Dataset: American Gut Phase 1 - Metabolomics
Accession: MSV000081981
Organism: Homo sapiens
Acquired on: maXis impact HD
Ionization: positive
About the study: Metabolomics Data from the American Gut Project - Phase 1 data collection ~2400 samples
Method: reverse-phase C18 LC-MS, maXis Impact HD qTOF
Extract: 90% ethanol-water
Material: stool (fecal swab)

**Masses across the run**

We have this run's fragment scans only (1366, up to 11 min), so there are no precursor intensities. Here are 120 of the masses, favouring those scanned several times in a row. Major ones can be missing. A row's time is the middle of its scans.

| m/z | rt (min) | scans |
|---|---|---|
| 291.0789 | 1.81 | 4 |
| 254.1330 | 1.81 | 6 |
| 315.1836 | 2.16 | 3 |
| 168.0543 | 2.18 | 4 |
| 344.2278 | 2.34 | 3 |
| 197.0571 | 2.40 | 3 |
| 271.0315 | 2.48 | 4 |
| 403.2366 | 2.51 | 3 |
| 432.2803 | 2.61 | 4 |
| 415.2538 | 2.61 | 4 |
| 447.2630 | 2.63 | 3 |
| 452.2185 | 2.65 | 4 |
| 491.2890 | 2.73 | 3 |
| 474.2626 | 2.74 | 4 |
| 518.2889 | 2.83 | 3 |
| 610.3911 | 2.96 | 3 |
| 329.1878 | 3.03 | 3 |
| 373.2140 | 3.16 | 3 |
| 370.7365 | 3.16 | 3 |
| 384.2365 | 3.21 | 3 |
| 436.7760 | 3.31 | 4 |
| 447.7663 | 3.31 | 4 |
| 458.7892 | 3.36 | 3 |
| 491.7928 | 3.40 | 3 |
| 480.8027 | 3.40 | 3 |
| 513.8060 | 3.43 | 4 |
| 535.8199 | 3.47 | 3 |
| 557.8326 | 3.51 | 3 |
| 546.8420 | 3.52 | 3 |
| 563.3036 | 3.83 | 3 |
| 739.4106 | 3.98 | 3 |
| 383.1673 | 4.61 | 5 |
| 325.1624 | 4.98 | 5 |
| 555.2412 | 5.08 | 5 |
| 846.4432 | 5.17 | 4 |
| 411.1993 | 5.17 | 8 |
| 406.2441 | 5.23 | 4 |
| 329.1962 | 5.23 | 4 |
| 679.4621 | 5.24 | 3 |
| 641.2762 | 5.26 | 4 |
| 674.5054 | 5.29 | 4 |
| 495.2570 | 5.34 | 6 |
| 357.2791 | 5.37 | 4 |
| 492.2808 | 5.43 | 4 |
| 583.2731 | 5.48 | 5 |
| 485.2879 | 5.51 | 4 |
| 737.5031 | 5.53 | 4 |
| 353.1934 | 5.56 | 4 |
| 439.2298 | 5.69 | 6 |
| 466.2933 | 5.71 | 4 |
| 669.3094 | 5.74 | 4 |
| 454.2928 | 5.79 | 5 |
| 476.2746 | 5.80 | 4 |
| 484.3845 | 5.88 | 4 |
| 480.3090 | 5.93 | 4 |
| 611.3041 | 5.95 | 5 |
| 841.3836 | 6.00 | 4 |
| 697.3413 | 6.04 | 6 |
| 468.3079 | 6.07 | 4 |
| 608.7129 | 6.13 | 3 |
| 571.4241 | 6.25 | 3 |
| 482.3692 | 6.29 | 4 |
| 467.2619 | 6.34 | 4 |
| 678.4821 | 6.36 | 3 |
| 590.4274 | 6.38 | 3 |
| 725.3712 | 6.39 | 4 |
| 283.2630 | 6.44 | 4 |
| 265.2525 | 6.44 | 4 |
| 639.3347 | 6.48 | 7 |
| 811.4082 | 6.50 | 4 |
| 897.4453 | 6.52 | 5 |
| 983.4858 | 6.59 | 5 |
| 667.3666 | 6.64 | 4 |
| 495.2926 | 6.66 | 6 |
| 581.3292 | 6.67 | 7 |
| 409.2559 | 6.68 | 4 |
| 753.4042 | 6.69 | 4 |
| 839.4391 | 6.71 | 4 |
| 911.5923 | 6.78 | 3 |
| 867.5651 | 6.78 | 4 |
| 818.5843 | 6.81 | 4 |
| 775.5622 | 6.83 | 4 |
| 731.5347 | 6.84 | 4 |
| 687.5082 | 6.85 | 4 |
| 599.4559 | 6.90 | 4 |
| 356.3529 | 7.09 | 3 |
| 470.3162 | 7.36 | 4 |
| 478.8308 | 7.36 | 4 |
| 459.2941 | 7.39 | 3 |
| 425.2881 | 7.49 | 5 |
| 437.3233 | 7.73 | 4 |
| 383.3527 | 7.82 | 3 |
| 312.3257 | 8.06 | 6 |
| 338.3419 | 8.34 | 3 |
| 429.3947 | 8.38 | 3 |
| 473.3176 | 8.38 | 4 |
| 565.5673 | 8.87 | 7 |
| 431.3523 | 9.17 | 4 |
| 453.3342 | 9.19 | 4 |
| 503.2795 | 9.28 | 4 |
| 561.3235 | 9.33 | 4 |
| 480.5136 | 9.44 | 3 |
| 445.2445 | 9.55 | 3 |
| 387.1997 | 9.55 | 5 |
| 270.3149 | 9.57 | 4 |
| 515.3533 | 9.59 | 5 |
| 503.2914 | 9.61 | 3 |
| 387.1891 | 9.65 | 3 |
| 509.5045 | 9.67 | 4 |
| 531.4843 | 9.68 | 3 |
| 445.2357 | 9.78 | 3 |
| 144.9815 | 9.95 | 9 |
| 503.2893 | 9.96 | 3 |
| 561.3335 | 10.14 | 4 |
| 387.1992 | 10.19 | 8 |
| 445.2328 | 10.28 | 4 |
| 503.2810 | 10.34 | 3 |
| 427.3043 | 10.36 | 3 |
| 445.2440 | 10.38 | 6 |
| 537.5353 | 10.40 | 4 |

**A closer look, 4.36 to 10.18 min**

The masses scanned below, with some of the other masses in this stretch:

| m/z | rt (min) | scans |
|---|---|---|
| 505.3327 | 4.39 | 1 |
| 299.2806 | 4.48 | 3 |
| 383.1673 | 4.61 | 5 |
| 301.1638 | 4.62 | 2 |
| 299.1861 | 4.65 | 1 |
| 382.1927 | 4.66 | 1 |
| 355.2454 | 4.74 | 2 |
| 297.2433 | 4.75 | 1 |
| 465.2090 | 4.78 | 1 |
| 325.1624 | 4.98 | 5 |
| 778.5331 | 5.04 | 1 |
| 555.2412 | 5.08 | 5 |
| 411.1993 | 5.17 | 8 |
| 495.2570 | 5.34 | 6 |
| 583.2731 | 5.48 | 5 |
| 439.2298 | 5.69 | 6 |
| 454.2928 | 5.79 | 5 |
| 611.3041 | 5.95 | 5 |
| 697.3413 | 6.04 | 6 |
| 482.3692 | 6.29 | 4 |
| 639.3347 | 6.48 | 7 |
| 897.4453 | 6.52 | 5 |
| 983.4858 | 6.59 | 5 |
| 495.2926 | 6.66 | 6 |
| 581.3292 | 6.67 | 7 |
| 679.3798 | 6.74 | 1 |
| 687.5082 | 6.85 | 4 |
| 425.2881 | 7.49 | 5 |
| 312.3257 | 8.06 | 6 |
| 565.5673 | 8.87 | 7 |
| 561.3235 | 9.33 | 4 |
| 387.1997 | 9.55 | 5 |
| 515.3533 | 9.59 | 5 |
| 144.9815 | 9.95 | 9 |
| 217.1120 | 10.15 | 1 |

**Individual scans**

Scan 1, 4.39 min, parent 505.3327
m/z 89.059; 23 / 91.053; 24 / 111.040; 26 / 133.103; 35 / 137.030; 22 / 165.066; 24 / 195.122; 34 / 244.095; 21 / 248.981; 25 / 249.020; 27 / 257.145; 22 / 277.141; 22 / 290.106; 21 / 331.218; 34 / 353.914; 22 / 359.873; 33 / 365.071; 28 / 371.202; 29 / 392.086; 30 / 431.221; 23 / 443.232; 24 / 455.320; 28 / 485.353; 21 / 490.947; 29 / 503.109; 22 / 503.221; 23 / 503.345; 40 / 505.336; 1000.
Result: Best ion formula, uncertain: C24H50NaO9+. Another ion of the same compound would help confirm this.

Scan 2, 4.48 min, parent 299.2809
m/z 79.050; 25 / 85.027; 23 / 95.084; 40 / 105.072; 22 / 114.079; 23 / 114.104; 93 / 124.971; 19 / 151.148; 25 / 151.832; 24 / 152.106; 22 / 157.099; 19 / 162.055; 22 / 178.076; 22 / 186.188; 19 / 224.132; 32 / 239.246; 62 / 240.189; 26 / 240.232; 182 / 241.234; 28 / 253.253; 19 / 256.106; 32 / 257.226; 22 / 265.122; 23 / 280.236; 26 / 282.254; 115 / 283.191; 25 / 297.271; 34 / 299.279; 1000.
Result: Best ion formula, uncertain: C16H35N4O+. (p = 0.59).
Chance of each structure for C16H34N4O [M+H]+: N-decyl-5-(diaminomethylideneamino)pentanamide, CCCCCCCCCCNC(=O)CCCCN=C(N)N (8%) | N-[4-(diaminomethylideneamino)butyl]undecanamide, CCCCCCCCCCC(=O)NCCCCNC(=N)N (in silico) (8%) | N-[3-(diaminomethylideneamino)propyl]dodecanamide, CCCCCCCCCCCC(=O)NCCCN=C(N)N (4%) | something else (80%)
Annotated peaks: 299.279 C16H35N4O+ precursor | 282.254 C16H32N3O+ (NH3 lost) | 240.232 C15H30NO+ (CH5N3 lost) | 239.246 C15H31N2+ (CH4N2O lost) | 151.148 C11H19+ (C5H16N4O lost)

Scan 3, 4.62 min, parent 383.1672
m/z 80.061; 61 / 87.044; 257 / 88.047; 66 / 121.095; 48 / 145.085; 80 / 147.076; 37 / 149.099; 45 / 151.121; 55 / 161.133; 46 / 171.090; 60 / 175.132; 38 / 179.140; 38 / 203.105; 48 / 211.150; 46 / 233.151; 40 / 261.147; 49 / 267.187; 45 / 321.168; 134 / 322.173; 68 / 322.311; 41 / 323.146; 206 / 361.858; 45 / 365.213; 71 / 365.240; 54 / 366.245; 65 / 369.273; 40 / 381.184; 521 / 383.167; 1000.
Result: Best ion formula, uncertain: C17H28NaO8+. A better scan would help confirm this.

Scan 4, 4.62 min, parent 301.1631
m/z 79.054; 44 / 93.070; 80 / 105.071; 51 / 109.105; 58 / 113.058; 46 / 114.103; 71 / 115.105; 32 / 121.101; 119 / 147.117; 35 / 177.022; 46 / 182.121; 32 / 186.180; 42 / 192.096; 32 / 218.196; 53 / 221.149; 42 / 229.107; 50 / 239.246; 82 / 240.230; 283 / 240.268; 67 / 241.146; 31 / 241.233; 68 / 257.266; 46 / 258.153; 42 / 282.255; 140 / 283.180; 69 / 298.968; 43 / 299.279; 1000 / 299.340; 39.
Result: Best ion formula, uncertain: C15H25O6+. A better scan would help confirm this. Much of the strong signal is not assigned to this ion.

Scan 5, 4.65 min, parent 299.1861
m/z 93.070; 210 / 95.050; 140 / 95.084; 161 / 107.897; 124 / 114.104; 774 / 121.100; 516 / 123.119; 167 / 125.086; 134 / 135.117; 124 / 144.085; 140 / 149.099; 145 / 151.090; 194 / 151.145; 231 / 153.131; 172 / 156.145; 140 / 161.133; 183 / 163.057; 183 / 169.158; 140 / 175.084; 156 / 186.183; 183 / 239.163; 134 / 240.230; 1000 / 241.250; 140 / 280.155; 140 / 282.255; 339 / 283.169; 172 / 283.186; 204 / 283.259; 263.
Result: Best ion formula, uncertain: C16H27O5+.

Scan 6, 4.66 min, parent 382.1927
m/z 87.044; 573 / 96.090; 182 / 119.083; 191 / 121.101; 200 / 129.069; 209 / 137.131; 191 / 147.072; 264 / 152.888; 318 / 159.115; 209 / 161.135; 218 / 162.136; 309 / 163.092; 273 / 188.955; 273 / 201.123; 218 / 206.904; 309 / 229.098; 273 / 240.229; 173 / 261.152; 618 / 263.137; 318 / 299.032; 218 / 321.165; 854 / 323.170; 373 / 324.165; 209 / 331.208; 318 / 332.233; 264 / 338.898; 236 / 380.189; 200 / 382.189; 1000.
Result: Best ion formula, uncertain: C22H25FN3O2+. A better scan would help confirm this.

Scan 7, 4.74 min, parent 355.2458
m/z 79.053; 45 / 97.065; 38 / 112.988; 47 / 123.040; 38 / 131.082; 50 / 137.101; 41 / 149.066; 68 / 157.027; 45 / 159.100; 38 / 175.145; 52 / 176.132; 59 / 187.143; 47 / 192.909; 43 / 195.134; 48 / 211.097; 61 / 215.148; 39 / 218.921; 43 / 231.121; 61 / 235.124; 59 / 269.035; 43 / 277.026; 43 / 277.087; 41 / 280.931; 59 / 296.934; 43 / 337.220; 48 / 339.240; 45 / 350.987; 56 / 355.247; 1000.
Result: Composition C18H36NaO5+; not identified further. Another ion of the same compound would help confirm this.

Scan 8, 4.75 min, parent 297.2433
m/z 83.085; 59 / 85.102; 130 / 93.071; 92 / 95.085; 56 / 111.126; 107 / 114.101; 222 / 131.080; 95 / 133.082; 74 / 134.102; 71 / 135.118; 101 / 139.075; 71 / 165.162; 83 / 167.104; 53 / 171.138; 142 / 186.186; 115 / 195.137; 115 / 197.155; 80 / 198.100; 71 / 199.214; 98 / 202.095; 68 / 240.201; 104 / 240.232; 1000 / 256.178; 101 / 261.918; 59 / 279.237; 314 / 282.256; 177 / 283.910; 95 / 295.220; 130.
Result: Best ion formula, uncertain: C18H33O3+. Much of the strong signal is not assigned to this ion.

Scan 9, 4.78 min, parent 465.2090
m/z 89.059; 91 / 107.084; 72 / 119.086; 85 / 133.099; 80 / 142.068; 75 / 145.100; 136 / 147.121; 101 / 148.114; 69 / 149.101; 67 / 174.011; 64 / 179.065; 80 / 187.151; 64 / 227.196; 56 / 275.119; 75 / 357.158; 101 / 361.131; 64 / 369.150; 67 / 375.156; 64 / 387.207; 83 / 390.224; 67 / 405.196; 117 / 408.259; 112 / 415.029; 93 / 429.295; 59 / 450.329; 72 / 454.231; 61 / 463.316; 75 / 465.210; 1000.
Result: Best ion formula, uncertain: C22H34NaO9+. A better scan would help confirm this.

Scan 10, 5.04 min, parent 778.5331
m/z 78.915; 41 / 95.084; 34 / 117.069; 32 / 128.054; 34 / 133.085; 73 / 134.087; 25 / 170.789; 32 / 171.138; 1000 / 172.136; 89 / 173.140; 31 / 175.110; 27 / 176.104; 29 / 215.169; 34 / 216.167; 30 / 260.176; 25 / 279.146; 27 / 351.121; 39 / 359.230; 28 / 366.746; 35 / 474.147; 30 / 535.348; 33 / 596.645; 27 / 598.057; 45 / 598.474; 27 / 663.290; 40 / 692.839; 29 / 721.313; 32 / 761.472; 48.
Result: Composition C48H73O8+; not identified further. What was isolated is the M+1 isotope of that ion. (p = 0.97)

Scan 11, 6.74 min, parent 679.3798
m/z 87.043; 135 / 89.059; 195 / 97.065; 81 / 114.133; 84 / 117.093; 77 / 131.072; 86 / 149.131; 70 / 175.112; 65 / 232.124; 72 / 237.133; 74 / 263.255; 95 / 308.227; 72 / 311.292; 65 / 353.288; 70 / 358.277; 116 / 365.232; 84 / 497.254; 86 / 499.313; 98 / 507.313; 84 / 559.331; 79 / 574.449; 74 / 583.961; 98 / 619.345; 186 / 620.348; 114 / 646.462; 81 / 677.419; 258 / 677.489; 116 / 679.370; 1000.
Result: Losses from the precursor: C6H12O6 to 499.313. By mass alone: 97.065 C6H9O+, 89.059 C4H9O2+, 87.043 C4H7O2+.

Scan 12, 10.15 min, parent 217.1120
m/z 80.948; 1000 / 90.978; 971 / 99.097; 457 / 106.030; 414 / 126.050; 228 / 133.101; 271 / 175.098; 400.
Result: Losses from the precursor: C3H9NO2 to 126.050.

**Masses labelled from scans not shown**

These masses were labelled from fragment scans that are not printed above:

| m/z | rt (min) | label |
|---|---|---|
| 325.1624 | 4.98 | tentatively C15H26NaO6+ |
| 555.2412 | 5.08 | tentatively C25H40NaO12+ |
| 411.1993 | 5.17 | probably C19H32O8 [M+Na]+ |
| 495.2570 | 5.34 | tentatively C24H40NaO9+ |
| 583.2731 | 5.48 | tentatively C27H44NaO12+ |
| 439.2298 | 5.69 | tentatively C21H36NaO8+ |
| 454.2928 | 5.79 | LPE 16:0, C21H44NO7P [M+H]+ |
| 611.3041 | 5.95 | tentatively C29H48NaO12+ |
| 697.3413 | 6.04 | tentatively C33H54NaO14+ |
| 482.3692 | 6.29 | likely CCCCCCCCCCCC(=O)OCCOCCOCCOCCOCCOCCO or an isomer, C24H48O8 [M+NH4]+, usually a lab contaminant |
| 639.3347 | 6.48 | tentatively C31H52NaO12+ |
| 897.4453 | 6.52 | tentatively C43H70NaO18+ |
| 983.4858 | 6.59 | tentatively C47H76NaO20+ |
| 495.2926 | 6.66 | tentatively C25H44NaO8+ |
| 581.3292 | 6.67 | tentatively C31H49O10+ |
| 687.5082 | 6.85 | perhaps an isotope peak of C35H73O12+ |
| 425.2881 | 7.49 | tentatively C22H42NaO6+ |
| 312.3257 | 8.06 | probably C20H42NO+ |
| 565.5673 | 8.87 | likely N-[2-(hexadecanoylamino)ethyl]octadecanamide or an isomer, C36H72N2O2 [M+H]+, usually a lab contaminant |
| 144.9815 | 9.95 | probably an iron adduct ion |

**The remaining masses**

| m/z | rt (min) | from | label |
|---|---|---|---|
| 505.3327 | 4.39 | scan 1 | tentatively C24H50NaO9+ |
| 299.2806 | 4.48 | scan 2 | tentatively C16H35N4O+ |
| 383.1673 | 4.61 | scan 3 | tentatively C17H28NaO8+ |
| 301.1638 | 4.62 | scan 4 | tentatively C15H25O6+ (the spectrum may be mixed) |
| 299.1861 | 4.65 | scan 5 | tentatively C16H27O5+ |
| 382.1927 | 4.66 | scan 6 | tentatively C22H25FN3O2+ |
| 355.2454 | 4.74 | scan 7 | probably C18H36NaO5+ |
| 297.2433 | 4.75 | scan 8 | tentatively C18H33O3+ (the spectrum may be mixed) |
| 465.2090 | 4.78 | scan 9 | tentatively C22H34NaO9+ |
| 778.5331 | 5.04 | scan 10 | perhaps an isotope peak of C48H73O8+ |
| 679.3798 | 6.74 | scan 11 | not assigned |
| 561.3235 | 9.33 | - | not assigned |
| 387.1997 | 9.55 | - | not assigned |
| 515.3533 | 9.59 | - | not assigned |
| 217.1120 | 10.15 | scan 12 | not assigned |